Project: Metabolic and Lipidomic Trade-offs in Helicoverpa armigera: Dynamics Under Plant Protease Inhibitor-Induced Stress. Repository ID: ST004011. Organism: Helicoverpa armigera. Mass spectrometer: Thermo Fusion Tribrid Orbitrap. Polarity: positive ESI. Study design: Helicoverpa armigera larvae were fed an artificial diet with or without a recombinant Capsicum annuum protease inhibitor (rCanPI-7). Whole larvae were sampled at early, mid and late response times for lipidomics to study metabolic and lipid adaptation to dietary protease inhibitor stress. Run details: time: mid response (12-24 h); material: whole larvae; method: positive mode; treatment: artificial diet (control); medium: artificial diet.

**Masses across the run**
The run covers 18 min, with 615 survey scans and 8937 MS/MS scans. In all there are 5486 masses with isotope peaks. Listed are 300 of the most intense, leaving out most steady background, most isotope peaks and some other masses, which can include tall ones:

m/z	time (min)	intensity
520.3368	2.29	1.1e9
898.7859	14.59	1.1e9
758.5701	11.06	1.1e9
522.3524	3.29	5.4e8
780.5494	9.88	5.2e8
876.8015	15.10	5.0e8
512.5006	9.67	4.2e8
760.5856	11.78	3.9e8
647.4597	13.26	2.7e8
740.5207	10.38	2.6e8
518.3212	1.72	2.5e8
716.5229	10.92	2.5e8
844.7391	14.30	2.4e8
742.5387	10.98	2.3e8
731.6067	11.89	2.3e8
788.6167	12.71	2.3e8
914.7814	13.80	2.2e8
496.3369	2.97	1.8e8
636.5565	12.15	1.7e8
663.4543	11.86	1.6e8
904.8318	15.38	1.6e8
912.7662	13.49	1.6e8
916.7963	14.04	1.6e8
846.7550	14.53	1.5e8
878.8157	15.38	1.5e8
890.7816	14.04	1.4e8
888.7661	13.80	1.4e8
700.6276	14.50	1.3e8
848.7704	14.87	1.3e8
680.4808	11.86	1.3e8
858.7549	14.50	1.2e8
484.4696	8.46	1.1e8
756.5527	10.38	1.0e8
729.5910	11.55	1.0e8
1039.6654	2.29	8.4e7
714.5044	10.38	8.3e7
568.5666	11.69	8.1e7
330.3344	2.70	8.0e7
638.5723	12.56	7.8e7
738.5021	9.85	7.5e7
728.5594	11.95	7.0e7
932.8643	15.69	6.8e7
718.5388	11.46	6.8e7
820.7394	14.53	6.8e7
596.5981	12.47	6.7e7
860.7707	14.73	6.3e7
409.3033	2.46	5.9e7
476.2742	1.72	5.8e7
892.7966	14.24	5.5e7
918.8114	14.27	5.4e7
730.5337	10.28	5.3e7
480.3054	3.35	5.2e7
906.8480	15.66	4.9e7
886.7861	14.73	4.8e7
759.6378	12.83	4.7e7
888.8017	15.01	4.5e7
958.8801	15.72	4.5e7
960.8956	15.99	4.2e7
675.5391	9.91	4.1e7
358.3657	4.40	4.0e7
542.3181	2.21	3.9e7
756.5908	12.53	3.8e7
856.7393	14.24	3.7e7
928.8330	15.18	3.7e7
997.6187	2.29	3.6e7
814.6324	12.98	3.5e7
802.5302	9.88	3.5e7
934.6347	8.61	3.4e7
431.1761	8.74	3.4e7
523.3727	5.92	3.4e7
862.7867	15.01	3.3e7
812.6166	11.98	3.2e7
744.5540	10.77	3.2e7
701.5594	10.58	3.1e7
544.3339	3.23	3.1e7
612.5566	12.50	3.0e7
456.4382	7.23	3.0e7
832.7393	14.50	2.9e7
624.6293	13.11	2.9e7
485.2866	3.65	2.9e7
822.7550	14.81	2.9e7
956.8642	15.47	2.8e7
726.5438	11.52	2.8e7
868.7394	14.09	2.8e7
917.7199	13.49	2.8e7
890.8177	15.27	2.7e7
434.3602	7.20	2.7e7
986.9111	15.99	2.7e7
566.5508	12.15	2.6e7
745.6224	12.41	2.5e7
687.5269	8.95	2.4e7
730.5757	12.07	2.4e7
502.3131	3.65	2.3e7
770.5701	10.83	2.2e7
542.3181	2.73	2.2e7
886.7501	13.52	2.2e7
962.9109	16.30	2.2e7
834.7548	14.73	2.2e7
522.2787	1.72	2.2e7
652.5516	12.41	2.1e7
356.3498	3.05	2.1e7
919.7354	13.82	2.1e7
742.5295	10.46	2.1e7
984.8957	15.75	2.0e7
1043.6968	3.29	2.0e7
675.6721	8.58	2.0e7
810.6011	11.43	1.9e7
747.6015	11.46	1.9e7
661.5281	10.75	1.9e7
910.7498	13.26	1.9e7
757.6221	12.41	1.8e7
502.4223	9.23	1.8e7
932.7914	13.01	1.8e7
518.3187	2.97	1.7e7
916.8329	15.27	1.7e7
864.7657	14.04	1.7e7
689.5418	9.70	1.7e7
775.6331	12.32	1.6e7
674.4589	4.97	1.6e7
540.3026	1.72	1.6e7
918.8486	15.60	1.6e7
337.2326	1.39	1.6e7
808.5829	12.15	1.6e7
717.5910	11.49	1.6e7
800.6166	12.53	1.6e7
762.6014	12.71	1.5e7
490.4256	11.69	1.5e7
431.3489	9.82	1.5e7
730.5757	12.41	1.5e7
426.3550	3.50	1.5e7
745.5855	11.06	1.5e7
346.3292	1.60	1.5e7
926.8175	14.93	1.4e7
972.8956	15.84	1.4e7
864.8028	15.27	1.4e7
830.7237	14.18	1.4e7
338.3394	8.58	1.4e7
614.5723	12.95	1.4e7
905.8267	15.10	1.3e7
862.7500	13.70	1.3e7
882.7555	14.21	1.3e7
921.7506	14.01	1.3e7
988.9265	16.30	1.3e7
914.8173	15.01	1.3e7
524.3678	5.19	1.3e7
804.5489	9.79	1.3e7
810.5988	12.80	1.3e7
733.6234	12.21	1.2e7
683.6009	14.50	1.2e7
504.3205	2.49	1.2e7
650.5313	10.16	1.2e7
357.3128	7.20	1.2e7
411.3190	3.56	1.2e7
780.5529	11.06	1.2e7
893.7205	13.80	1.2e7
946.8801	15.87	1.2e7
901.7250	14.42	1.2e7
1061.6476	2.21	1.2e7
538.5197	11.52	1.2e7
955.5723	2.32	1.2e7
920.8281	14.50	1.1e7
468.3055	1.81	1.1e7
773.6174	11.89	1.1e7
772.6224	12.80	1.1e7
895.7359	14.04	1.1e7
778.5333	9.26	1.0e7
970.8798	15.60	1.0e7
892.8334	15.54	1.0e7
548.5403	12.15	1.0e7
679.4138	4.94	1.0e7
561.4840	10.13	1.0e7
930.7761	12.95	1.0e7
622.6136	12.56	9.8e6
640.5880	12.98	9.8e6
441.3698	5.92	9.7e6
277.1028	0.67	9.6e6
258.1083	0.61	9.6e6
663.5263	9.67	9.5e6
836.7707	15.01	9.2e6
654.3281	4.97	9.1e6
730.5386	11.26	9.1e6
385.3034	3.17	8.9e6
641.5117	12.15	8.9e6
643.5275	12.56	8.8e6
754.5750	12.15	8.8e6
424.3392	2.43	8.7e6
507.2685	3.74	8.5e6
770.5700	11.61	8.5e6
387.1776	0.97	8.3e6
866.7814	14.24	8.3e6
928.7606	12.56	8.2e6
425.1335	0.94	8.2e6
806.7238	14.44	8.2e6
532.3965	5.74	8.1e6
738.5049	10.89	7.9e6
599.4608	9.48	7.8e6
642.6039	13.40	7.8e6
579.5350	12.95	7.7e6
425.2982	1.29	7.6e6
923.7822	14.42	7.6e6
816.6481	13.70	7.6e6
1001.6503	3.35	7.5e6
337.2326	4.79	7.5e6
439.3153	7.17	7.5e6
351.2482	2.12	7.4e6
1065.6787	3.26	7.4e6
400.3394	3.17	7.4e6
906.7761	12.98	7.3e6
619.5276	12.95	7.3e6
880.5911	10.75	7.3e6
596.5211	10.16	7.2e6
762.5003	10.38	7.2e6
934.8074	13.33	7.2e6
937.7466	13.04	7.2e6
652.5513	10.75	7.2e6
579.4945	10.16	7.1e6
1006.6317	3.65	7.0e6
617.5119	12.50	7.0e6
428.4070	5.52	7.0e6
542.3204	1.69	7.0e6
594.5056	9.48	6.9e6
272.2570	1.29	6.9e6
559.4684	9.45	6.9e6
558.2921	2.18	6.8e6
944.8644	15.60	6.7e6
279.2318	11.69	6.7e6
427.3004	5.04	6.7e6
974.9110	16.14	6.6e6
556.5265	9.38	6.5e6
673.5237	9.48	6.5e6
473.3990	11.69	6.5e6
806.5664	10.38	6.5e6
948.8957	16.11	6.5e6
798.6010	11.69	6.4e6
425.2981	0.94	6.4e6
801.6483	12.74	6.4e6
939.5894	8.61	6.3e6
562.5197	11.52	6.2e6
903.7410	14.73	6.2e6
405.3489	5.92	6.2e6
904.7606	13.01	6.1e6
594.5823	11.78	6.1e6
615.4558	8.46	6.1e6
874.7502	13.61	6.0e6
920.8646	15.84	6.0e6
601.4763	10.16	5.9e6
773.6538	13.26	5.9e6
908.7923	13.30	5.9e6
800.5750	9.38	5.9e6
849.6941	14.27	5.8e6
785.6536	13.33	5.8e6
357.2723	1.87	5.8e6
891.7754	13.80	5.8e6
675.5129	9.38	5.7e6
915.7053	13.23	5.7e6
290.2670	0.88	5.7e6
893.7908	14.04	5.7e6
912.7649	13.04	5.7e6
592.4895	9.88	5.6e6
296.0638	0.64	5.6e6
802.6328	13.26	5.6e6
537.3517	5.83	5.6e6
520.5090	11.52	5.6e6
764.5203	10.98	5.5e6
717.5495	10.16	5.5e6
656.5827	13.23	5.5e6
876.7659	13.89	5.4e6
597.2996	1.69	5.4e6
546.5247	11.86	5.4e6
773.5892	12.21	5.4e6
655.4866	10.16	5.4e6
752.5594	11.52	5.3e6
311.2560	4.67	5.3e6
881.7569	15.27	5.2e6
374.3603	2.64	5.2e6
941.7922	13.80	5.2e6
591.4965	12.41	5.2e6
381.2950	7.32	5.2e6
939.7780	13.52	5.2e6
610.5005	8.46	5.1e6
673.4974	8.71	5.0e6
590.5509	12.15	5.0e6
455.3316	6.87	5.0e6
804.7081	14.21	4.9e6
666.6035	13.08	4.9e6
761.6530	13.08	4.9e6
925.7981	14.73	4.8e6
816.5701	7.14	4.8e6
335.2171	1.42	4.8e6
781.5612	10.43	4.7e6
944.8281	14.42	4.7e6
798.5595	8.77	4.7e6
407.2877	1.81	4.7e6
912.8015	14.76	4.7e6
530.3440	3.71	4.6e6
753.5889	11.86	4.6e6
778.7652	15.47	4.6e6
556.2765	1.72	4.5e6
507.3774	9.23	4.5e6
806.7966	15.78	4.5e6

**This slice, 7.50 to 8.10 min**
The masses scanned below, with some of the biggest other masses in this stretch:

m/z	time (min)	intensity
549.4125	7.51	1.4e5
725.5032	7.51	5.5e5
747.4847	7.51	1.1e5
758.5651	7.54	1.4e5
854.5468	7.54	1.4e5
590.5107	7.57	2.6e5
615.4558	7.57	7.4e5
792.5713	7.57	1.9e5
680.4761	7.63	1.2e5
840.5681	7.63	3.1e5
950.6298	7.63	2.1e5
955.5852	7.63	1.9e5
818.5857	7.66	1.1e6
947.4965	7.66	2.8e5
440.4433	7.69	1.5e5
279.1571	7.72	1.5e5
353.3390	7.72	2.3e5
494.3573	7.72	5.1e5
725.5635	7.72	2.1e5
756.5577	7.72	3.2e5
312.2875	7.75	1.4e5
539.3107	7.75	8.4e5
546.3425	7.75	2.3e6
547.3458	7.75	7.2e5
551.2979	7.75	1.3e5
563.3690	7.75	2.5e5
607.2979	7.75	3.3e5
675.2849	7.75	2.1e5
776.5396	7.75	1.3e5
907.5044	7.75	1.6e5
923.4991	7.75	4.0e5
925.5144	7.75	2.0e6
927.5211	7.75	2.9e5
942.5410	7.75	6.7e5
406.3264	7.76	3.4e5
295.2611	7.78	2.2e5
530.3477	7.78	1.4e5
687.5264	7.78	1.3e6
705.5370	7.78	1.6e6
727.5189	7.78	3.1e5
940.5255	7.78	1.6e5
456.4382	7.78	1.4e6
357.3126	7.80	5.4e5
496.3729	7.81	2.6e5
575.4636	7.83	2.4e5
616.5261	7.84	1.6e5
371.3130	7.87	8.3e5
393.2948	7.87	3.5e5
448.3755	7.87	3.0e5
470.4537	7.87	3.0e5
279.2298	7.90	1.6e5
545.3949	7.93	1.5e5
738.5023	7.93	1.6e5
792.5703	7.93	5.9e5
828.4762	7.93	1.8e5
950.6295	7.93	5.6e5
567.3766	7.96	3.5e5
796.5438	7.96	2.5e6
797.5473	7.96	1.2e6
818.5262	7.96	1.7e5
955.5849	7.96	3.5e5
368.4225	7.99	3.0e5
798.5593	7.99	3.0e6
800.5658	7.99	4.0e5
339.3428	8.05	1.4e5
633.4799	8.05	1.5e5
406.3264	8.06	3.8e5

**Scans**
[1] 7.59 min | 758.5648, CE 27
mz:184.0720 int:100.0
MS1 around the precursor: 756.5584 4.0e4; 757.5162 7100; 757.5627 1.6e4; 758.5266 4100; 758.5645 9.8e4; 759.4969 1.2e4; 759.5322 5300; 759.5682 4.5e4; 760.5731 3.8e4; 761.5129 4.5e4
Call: Likely the lipid PC 34:2 (C42H80NO8P, [M+H]+).
Annotated peaks:
  184.0720 = C5H15NO4P+

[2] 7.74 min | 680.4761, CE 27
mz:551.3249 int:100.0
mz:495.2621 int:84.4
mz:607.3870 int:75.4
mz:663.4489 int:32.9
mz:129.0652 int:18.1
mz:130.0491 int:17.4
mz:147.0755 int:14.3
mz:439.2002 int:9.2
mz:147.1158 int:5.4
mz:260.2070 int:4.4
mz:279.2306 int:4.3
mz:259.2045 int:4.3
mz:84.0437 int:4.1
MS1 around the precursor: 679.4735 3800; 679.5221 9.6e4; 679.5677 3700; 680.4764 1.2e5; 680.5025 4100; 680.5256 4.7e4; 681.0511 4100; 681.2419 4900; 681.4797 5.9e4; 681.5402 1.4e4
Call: Likely Tris(2,4-di-tert-butylphenyl)phosphate, CC(C)(C)c1ccc(OP(=O)(Oc2ccc(C(C)(C)C)cc2C(C)(C)C)Oc2ccc(C(C)(C)C)cc2C(C)(C)C)c(C(C)(C)C)c1 or a close isomer (C42H63O4P, [M+NH4]+). Class: Organic phosphoric acids and derivatives.
Chance of each structure for C42H63O4P [M+NH4]+:
  Tris(2,4-di-tert-butylphenyl)phosphate, CC(C)(C)c1ccc(OP(=O)(Oc2ccc(C(C)(C)C)cc2C(C)(C)C)Oc2ccc(C(C)(C)C)cc2C(C)(C)C)c(C(C)(C)C)c1, p=0.34
  tris(3,5-ditert-butylphenyl) phosphate, CC(C)(C)c1cc(OP(=O)(Oc2cc(C(C)(C)C)cc(C(C)(C)C)c2)Oc2cc(C(C)(C)C)cc(C(C)(C)C)c2)cc(C(C)(C)C)c1, p=0.04
  other, p=0.62
Annotated peaks:
  147.1158 = C11H15+
  259.2045 = C18H27O+
  439.2002 = C26H32O4P+
  495.2621 = C30H40O4P+
  551.3249 = C34H48O4P+
  607.3870 = C38H56O4P+ (C4H11N lost)
  663.4489 = C42H64O4P+ (NH3 lost)

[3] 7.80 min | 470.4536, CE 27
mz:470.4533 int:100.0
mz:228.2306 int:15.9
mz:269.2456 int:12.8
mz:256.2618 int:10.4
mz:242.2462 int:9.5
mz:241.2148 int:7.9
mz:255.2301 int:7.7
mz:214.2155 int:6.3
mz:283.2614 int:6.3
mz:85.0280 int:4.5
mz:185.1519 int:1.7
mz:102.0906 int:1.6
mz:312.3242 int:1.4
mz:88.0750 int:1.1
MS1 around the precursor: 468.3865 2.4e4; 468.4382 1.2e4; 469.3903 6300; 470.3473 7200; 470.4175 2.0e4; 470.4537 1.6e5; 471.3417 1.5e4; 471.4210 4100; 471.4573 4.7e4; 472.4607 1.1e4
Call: Tentatively the lipid Cer 29:0;O2 (C29H59NO3, [M+H]+).
Annotated peaks:
  85.0280 = C4H5O2+
  88.0750 = C4H10NO+
  102.0906 = C5H12NO+
  185.1519 = C11H21O2+
  214.2155 = C13H28NO+
  228.2306 = C14H30NO+
  241.2148 = C15H29O2+
  242.2462 = C15H32NO+
  255.2301 = C16H31O2+
  256.2618 = C16H34NO+
  269.2456 = C17H33O2+
  283.2614 = C18H35O2+
  312.3242 = C20H42NO+
  470.4533 = precursor

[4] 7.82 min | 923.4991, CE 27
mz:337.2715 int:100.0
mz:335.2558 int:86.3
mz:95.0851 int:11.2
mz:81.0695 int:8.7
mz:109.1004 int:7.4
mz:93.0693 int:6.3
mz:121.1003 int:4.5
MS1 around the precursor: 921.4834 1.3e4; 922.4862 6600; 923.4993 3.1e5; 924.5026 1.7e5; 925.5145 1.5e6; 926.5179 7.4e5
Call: Likely formula C45H80O15P2 ([M+H]+, ion C45H81O15P2+). Class: Glycerophospholipids.
Annotated peaks:
  81.0695 = C6H9+
  93.0693 = C7H9+
  95.0851 = C7H11+
  109.1004 = C8H13+
  121.1003 = C9H13+
  335.2558 = C21H35O3+
  337.2715 = C21H37O3+

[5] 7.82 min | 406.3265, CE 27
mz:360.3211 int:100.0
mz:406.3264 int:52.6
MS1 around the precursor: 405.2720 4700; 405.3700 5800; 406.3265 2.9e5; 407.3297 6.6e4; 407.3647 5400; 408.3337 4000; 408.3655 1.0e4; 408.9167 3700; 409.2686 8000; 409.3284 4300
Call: Ion formula C23H45NNaO3+; adduct and structure open. This scan alone may not settle the call.
Chance of each structure for C23H45NO3 [M+Na]+:
  Serinolamide A, CCCCCCCCCCCCCC=CCCC(=O)N(C)C(CO)COC, p=0.21
  11-(dodecanoylamino)undecanoic acid, CCCCCCCCCCCC(=O)NCCCCCCCCCCC(=O)O, p=0.03
  other, p=0.76
Annotated peaks:
  360.3211 = C22H43NNaO+ (CH2O2 lost)
  406.3264 = precursor

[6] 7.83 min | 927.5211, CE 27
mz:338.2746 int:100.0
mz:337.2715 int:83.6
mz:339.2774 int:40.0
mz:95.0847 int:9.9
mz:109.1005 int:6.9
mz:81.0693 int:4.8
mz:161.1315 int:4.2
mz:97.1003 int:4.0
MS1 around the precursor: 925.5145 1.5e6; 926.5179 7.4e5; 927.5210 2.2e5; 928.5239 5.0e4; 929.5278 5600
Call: Small ions: 109.1005 C8H13+, 95.0847 C7H11+. Formula: undetermined. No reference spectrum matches.

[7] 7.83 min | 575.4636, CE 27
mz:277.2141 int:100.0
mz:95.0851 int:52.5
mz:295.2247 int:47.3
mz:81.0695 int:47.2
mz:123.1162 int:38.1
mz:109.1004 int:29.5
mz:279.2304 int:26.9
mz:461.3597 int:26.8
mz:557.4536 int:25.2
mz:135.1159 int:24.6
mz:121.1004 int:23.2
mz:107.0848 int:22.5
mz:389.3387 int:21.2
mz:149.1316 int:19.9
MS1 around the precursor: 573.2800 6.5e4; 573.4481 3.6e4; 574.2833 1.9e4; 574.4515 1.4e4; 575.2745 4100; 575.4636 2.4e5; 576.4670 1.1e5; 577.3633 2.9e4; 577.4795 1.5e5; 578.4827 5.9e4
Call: Tentative composition C36H63O5+.
Annotated peaks:
  81.0695 = C6H9+
  95.0851 = C7H11+
  107.0848 = C8H11+
  109.1004 = C8H13+
  121.1004 = C9H13+
  123.1162 = C9H15+
  135.1159 = C10H15+
  149.1316 = C11H17+
  277.2141 = C18H29O2+
  279.2304 = C18H31O2+
  295.2247 = C18H31O3+
  389.3387 = C26H45O2+
  461.3597 = C29H49O4+
  557.4536 = C36H61O4+ (H2O lost)

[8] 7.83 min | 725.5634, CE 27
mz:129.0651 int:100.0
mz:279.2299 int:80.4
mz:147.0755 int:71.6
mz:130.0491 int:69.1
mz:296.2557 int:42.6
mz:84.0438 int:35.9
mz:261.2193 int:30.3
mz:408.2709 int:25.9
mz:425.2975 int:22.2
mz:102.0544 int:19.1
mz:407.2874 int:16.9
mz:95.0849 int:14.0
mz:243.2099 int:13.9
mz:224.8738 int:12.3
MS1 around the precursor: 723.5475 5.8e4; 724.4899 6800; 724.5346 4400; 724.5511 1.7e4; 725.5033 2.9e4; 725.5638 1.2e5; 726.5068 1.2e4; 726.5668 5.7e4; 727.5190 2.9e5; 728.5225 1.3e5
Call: Small ions: 130.0491 C5H8NO3+, 102.0544 C4H8NO2+, 95.0849 C7H11+, 84.0438 C4H6NO+. Formula: undetermined. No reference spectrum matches.

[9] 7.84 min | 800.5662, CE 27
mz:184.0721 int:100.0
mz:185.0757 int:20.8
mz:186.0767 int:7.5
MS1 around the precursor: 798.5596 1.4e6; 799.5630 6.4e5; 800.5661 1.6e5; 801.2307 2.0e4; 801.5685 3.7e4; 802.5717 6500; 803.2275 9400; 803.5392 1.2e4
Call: Tentatively the lipid PC 36:4;O (C44H80NO9P, [M+H]+). What was isolated is the M+2 isotope of that ion.

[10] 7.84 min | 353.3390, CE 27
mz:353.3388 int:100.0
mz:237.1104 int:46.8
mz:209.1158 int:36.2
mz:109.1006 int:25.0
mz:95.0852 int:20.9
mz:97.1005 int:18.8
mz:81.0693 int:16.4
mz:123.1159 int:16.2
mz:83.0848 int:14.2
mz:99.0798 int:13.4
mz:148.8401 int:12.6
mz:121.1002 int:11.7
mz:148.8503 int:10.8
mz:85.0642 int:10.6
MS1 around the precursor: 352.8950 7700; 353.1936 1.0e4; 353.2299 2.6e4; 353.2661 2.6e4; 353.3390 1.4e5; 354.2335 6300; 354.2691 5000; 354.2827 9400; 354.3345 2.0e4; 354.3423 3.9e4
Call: Likely formula C23H44O2 ([M+H]+, ion C23H45O2+).
Chance of each structure for C23H44O2 [M+H]+:
  tricosane-2,21-dione, CCC(=O)CCCCCCCCCCCCCCCCCCC(C)=O, p=0.10
  other, p=0.90
Annotated peaks:
  81.0693 = C6H9+
  83.0848 = C6H11+
  85.0642 = C5H9O+
  95.0852 = C7H11+
  97.1005 = C7H13+
  99.0798 = C6H11O+
  109.1006 = C8H13+
  121.1002 = C9H13+
  123.1159 = C9H15+
  353.3388 = precursor

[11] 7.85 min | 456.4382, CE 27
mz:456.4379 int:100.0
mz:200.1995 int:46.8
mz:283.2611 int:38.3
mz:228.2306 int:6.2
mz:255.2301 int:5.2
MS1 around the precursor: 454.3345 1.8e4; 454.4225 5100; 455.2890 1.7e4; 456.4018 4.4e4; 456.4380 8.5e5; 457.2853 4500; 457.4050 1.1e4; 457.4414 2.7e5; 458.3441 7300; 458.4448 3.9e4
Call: Ranked ion formulas (unconfirmed): C28H58NO3+, score 0.61. If right, neutral C28H57NO3, [M+H]+. Assuming C28H58NO3+: fragments: 283.2611 C18H35O2+, 255.2301 C16H31O2+, 228.2306 C14H30NO+, 200.1995 C12H26NO+. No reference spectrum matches.

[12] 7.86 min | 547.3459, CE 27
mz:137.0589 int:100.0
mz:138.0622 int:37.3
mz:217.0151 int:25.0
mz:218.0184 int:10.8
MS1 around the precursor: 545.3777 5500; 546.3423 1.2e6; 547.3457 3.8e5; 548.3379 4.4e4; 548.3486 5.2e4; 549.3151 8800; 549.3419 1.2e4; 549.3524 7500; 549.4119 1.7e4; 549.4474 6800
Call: Likely formula C28H48O7S ([M+NH4]+, ion C28H52NO7S+). What was isolated is the M+1 isotope of that ion.

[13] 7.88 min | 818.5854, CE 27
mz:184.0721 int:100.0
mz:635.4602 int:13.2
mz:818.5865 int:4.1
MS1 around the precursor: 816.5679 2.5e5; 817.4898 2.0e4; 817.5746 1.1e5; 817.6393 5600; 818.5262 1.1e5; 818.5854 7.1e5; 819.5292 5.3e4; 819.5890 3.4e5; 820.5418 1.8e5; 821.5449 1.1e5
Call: Likely the lipid PC 36:2;O2 (C44H84NO10P, [M+H]+). This scan alone may not settle the call.
Annotated peaks:
  184.0721 = C5H15NO4P+
  635.4602 = C34H68O8P+
  818.5865 = precursor

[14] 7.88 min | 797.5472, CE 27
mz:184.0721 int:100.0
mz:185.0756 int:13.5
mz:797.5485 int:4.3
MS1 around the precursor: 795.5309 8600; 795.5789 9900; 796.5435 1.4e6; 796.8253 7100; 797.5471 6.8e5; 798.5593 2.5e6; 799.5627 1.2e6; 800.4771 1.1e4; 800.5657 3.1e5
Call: Tentatively the lipid PC 36:5;O (C44H78NO9P, [M+H]+). What was isolated is the M+1 isotope of that ion.

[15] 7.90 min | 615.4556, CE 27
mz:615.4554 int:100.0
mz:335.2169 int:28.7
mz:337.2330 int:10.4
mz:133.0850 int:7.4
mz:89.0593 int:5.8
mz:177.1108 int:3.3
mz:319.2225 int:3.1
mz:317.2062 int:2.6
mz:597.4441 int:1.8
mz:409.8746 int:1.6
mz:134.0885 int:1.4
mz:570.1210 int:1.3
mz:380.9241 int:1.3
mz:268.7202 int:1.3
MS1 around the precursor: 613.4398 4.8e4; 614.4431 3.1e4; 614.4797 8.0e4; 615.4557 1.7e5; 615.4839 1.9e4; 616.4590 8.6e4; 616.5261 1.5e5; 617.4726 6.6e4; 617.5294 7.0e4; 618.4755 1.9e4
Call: Tentative composition C36H64NaO6+.
Annotated peaks:
  317.2062 = C18H30NaO3+
  319.2225 = C18H32NaO3+
  335.2169 = C18H32NaO4+
  597.4441 = C36H62NaO5+ (H2O lost)
  615.4554 = precursor

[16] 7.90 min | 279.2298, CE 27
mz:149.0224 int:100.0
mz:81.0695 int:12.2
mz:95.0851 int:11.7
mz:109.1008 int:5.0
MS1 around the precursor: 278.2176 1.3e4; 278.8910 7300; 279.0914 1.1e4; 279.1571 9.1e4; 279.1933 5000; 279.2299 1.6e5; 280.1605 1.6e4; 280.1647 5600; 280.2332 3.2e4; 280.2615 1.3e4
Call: Tentative composition C18H31O2+. Some main peaks are unassigned, so the spectrum may be mixed.

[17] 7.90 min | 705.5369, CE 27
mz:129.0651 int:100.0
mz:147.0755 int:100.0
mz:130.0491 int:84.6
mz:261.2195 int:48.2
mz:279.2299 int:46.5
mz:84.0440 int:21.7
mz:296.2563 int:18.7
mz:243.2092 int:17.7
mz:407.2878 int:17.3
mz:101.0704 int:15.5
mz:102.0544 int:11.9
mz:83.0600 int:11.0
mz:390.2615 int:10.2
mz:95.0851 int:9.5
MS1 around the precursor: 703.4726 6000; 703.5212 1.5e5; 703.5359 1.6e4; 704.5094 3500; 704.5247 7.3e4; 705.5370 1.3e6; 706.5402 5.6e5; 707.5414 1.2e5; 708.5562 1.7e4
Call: Tentative composition C41H73N2O7+. Another ion of the same compound would help confirm this.
Annotated peaks:
  83.0600 = C4H7N2+
  84.0440 = C4H6NO+
  95.0851 = C7H11+
  101.0704 = C4H9N2O+
  102.0544 = C4H8NO2+
  129.0651 = C5H9N2O2+
  130.0491 = C5H8NO3+
  147.0755 = C5H11N2O3+
  243.2092 = C18H27+
  261.2195 = C18H29O+
  279.2299 = C18H31O2+
  296.2563 = C18H34NO2+
  390.2615 = C23H36NO4+
  407.2878 = C23H39N2O4+

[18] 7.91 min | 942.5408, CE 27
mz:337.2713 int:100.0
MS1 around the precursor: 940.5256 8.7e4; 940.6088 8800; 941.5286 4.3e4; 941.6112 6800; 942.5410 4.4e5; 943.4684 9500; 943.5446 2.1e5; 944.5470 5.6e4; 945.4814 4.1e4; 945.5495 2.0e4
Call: Tentative composition C45H86NO15P2+. Another ion of the same compound would help confirm this.
Annotated peaks:
  337.2713 = C21H37O3+

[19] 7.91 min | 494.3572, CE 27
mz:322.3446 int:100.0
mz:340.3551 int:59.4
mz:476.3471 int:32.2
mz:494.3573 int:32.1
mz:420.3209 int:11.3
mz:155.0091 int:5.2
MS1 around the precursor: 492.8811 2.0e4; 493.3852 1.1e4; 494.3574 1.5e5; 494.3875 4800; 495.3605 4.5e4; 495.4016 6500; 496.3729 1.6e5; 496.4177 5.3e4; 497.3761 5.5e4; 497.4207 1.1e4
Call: Likely the lipid LPE O-20:1 (C25H52NO6P, [M+H]+). This scan alone may not settle the call.
Annotated peaks:
  155.0091 = C3H8O5P+
  322.3446 = C22H44N+
  340.3551 = C22H46NO+
  420.3209 = C22H47NO4P+ (C3H6O2 lost)
  476.3471 = C25H51NO5P+ (H2O lost)
  494.3573 = precursor

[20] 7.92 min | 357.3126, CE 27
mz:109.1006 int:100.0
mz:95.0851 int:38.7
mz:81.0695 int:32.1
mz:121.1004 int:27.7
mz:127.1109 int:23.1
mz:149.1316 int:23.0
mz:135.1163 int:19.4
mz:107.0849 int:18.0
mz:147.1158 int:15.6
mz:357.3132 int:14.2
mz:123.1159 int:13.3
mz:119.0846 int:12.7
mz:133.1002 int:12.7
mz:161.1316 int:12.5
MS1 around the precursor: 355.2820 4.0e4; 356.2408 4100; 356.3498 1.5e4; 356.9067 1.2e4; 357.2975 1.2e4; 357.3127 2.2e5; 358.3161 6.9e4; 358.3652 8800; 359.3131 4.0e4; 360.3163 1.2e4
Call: Tentative composition C25H41O+.
Annotated peaks:
  81.0695 = C6H9+
  95.0851 = C7H11+
  107.0849 = C8H11+
  109.1006 = C8H13+
  119.0846 = C9H11+
  121.1004 = C9H13+
  123.1159 = C9H15+
  127.1109 = C8H15O+
  133.1002 = C10H13+
  135.1163 = C10H15+
  147.1158 = C11H15+
  149.1316 = C11H17+
  161.1316 = C12H17+
  357.3132 = precursor

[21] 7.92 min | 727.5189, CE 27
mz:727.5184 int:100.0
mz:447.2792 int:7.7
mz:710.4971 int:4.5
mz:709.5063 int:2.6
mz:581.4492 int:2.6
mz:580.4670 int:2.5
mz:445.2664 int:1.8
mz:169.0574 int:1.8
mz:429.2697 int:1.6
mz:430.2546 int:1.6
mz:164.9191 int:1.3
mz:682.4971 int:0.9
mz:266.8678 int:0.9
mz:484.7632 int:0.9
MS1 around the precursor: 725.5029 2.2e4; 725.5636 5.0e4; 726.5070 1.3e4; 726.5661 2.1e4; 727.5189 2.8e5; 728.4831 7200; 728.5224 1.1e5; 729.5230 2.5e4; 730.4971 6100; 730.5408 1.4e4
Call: Appears at about the same time as scan 17, and the two masses fit one molecule, C41H72N2O7, as [M+H]+ there and [M+Na]+ here. So this ion is probably C41H72N2NaO7+.
Chance of each structure for C41H72N2O7 [M+Na]+:
  CCCCCC=CCC=CCCCCCCCC(=O)OC(C=CCCCCCCCC)CCCCCCC(=O)NCC(=O)NC(CO)C(=O)O, p=0.48
  other, p=0.52
Annotated peaks:
  169.0574 = C5H10N2NaO3+
  447.2792 = C23H40N2NaO5+
  682.4971 = C40H69NNaO6+ (CH3NO lost)
  709.5063 = C41H70N2NaO6+ (H2O lost)
  710.4971 = C41H69NNaO7+ (NH3 lost)
  727.5184 = precursor

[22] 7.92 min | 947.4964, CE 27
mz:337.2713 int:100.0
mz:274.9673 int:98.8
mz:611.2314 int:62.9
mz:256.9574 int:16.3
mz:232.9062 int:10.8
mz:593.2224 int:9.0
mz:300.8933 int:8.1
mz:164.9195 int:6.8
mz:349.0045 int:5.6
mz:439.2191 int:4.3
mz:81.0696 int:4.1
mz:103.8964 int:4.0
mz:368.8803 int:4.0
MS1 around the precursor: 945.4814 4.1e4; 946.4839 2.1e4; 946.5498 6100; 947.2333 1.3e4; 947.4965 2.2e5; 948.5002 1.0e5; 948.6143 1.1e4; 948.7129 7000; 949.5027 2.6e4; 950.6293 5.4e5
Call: Comes out with scan 18, and together they fit one molecule, C45H82O15P2, as [M+NH4]+ there and [M+Na]+ here. [M+Na]+ of C45H82O15P2; a weak lead is CCCCCC=CCC=CCCCCCCCC(=O)OCC(O)COP(=O)(O)OCC(O)COP(=O)(O)OCC(O)COC(=O)CCCCCCCC=CCC=CCCCCC or something close to it.
Annotated peaks:
  81.0696 = C6H9+
  256.9574 = C3H8NaO8P2+

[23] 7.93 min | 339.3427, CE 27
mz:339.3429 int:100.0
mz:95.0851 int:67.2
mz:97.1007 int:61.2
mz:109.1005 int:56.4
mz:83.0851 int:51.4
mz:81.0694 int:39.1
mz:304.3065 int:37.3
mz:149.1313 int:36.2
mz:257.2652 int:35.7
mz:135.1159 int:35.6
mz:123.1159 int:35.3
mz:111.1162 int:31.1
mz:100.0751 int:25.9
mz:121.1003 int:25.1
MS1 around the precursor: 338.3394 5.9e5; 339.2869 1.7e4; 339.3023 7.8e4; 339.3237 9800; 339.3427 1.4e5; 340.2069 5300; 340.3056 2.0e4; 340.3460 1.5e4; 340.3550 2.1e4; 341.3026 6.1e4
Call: Tentatively the lipid FA 22:1 amide (C22H43NO, [M+H]+). What was isolated is the M+1 isotope of that ion.

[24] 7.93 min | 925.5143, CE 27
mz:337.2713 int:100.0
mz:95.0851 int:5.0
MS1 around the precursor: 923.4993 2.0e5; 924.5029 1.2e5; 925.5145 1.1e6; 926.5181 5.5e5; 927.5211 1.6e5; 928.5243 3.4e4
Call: Comes out with scan 22, and together they fit one molecule, C45H82O15P2, as [M+Na]+ there and [M+H]+ here. Likely DLCL 36:4, CCCCCC=CC=CCCCCCCCCC(=O)OCC(O)COP(=O)(O)OCC(O)COP(=O)(O)OCC(O)COC(=O)CCCCCCCCC=CC=CCCCCC or a close isomer (C45H82O15P2, [M+H]+). Class: Glycerophospholipids.
Chance of each structure for C45H82O15P2 [M+H]+:
  DLCL 36:4, CCCCCC=CC=CCCCCCCCCC(=O)OCC(O)COP(=O)(O)OCC(O)COP(=O)(O)OCC(O)COC(=O)CCCCCCCCC=CC=CCCCCC, p=0.40
  other, p=0.60
Annotated peaks:
  95.0851 = C7H11+
  337.2713 = C21H37O3+

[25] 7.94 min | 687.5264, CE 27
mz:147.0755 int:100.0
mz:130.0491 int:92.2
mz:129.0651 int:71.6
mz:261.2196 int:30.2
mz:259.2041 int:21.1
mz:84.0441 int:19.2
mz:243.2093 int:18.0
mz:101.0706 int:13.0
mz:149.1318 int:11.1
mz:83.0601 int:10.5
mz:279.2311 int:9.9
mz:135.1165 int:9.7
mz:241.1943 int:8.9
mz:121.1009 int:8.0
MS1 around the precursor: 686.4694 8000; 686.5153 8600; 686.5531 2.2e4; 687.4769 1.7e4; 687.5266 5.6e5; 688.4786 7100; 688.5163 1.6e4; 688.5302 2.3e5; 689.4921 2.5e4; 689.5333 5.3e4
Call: Comes out with scan 17, and the two masses fit one molecule, C41H72N2O7, as [M+H]+ there and [M+H-H2O]+ here. Going by this scan only: [M+H]+ of C41H70N2O6; a weak lead is CCCCCC=CCC=CCCCCCCCC(=O)OC(C)CCCC=CCC=CCCCCCCCC(=O)NC(CCC(N)=O)C(=O)O or something close to it. Class: Carboxylic acids and derivatives.
Chance of each structure for C41H70N2O6 [M+H]+:
  CCCCCC=CCC=CCCCCCCCC(=O)OC(C)CCCC=CCC=CCCCCCCCC(=O)NC(CCC(N)=O)C(=O)O, p=0.24
  CCCCCC=CCC=CCCCCCCCC(=O)OC(C=CCC=CCCCCC)CCCCCCC(=O)NC(CCC(N)=O)C(=O)O (in silico), p=0.04
  other, p=0.72
Annotated peaks:
  83.0601 = C4H7N2+
  84.0441 = C4H6NO+
  101.0706 = C4H9N2O+
  121.1009 = C9H13+
  129.0651 = C5H9N2O2+
  130.0491 = C5H8NO3+
  135.1165 = C10H15+
  147.0755 = C5H11N2O3+
  149.1318 = C11H17+
  241.1943 = C18H25+
  243.2093 = C18H27+
  259.2041 = C18H27O+
  261.2196 = C18H29O+
  279.2311 = C18H31O2+

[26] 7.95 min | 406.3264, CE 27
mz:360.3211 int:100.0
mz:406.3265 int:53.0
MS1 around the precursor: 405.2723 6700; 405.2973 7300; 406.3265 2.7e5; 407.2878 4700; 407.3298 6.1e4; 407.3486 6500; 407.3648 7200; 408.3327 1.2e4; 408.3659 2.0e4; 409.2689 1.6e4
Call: Tentative composition C23H45NNaO3+. This scan alone may not settle the call.
Chance of each structure for C23H45NO3 [M+Na]+:
  Serinolamide A, CCCCCCCCCCCCCC=CCCC(=O)N(C)C(CO)COC, p=0.21
  other, p=0.79
Annotated peaks:
  360.3211 = C22H43NNaO+ (CH2O2 lost)
  406.3265 = precursor

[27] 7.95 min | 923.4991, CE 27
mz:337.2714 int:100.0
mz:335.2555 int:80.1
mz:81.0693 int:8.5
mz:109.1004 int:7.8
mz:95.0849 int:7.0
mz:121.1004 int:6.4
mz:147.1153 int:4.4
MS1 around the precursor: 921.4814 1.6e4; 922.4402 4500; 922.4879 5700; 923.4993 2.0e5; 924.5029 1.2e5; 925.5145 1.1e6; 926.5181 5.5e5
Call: Likely formula C45H80O15P2 ([M+H]+, ion C45H81O15P2+). Class: Glycerophospholipids.
Annotated peaks:
  81.0693 = C6H9+
  95.0849 = C7H11+
  109.1004 = C8H13+
  121.1004 = C9H13+
  147.1153 = C11H15+
  335.2555 = C21H35O3+
  337.2714 = C21H37O3+

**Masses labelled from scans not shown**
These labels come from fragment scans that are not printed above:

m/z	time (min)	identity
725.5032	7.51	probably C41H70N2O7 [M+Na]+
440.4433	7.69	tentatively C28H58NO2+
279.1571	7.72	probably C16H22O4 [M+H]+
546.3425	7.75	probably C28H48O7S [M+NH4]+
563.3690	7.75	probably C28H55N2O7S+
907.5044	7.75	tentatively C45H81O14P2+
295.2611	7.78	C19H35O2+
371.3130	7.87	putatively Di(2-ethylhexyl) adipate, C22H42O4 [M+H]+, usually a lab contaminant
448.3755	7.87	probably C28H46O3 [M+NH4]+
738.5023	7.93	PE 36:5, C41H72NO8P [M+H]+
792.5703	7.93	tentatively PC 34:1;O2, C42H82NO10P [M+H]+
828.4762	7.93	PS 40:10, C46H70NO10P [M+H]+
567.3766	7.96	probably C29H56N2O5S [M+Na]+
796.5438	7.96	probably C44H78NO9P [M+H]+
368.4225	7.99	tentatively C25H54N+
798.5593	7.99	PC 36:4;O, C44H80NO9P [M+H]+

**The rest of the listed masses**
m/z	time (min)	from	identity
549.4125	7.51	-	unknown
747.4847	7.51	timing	probably [M+2Na-H]+ of the molecule that gives 725.5032 (C41H70N2O7)
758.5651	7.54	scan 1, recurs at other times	likely PC 34:2, C42H80NO8P [M+H]+ (perhaps background, or a peak's tail)
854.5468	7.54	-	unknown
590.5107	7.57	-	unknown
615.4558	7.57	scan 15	tentatively C36H64NaO6+
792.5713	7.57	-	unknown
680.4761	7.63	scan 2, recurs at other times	likely Tris(2,4-di-tert-butylphenyl)phosphate or an isomer, C42H63O4P [M+NH4]+, usually a lab contaminant (perhaps background, or a peak's tail)
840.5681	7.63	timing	probably [M+Na]+ of the molecule that gives 818.5857 (likely PC 36:2;O2)
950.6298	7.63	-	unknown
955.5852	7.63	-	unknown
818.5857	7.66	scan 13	likely PC 36:2;O2, C44H84NO10P [M+H]+
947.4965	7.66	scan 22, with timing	tentatively CCCCCC=CCC=CCCCCCCCC(=O)OCC(O)COP(=O)(O)OCC(O)COP(=O)(O)OCC(O)COC(=O)CCCCCCCC=CCC=CCCCCC or an isomer, C45H82O15P2 [M+Na]+, though it may just be [M+Na]+ of the molecule that gives 925.5144 (likely DLCL 36:4 or an isomer)
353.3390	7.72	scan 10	probably C23H44O2 [M+H]+
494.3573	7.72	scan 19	likely LPE O-20:1, C25H52NO6P [M+H]+
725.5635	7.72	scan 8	unknown
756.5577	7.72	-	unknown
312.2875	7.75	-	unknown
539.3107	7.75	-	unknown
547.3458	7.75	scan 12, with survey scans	probably an isotope peak of 546.3425
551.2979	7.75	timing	probably [M+Na]+ of the molecule that gives 546.3425 (C28H48O7S)
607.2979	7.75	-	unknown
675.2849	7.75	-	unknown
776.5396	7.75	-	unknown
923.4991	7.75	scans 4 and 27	probably C45H80O15P2 [M+H]+
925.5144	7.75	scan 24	likely DLCL 36:4 or an isomer, C45H82O15P2 [M+H]+
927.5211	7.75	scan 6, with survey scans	probably an isotope peak of 925.5144
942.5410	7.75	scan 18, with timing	probably [M+NH4]+ of the molecule that gives 925.5144 (likely DLCL 36:4 or an isomer)
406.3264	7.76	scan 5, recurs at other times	probably C23H45NNaO3+ (perhaps background, or a peak's tail)
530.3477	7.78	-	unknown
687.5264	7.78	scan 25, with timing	tentatively CCCCCC=CCC=CCCCCCCCC(=O)OC(C)CCCC=CCC=CCCCCCCCC(=O)NC(CCC(N)=O)C(=O)O or an isomer, C41H70N2O6 [M+H]+, though it may just be [M+H-H2O]+ of the molecule that gives 705.5370 (tentatively C41H72N2O7)
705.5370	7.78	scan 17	tentatively C41H73N2O7+, which with 727.5189 fits [M+H]+ of C41H72N2O7
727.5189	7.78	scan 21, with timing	probably [M+Na]+ of the molecule that gives 705.5370 (tentatively C41H72N2O7)
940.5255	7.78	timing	probably [M+NH4]+ of the molecule that gives 923.4991 (C45H80O15P2)
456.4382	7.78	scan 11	unknown
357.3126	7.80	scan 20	tentatively C25H41O+
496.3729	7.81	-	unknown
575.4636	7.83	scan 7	tentatively C36H63O5+
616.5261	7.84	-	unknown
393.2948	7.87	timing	probably [M+Na]+ of the molecule that gives 371.3130 (putatively Di(2-ethylhexyl) adipate), usually a lab contaminant
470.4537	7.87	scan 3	tentatively Cer 29:0;O2, C29H59NO3 [M+H]+
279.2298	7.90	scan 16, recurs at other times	tentatively C18H31O2+ (the spectrum may be mixed) (perhaps background, or a peak's tail)
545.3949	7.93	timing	probably [M+H]+ of the molecule that gives 567.3766 (C29H56N2O5S)
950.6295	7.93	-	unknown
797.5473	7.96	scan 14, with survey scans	probably an isotope peak of 796.5438
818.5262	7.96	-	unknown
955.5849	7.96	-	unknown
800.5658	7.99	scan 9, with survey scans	probably an isotope peak of 798.5593
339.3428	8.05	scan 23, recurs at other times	perhaps an isotope peak of C22H44NO+ (perhaps background, or a peak's tail)
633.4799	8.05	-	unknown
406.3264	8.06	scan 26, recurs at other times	tentatively C23H45NNaO3+ (perhaps background, or a peak's tail)

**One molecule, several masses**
- At 7.51 min, 2 masses probably come from one molecule, C41H70N2O7: 725.5032 [M+Na]+ and 747.4847 [M+2Na-H]+.
- At 7.66 min, 2 masses probably come from one molecule, likely PC 36:2;O2 (C44H84NO10P): 818.5857 [M+H]+ and 840.5681 [M+Na]+.
- At 7.75 min, 2 masses probably come from one molecule, likely DLCL 36:4 or an isomer (C45H82O15P2): 925.5144 [M+H]+ and 942.5410 [M+NH4]+.
- At 7.75 min, 2 masses probably come from one molecule, C45H80O15P2: 923.4991 [M+H]+ and 940.5255 [M+NH4]+.
- At 7.75 min, 2 masses probably come from one molecule, C28H48O7S: 546.3425 [M+NH4]+ and 551.2979 [M+Na]+.
- At 7.78 min, 2 masses probably come from one molecule, C41H72N2O7: 705.5370 [M+H]+ and 727.5189 [M+Na]+.
- At 7.87 min, 2 masses probably come from one molecule, putatively Di(2-ethylhexyl) adipate (C22H42O4), usually a lab contaminant: 371.3130 [M+H]+ and 393.2948 [M+Na]+.
- At 7.96 min, 2 masses probably come from one molecule, C29H56N2O5S: 567.3766 [M+Na]+ and 545.3949 [M+H]+.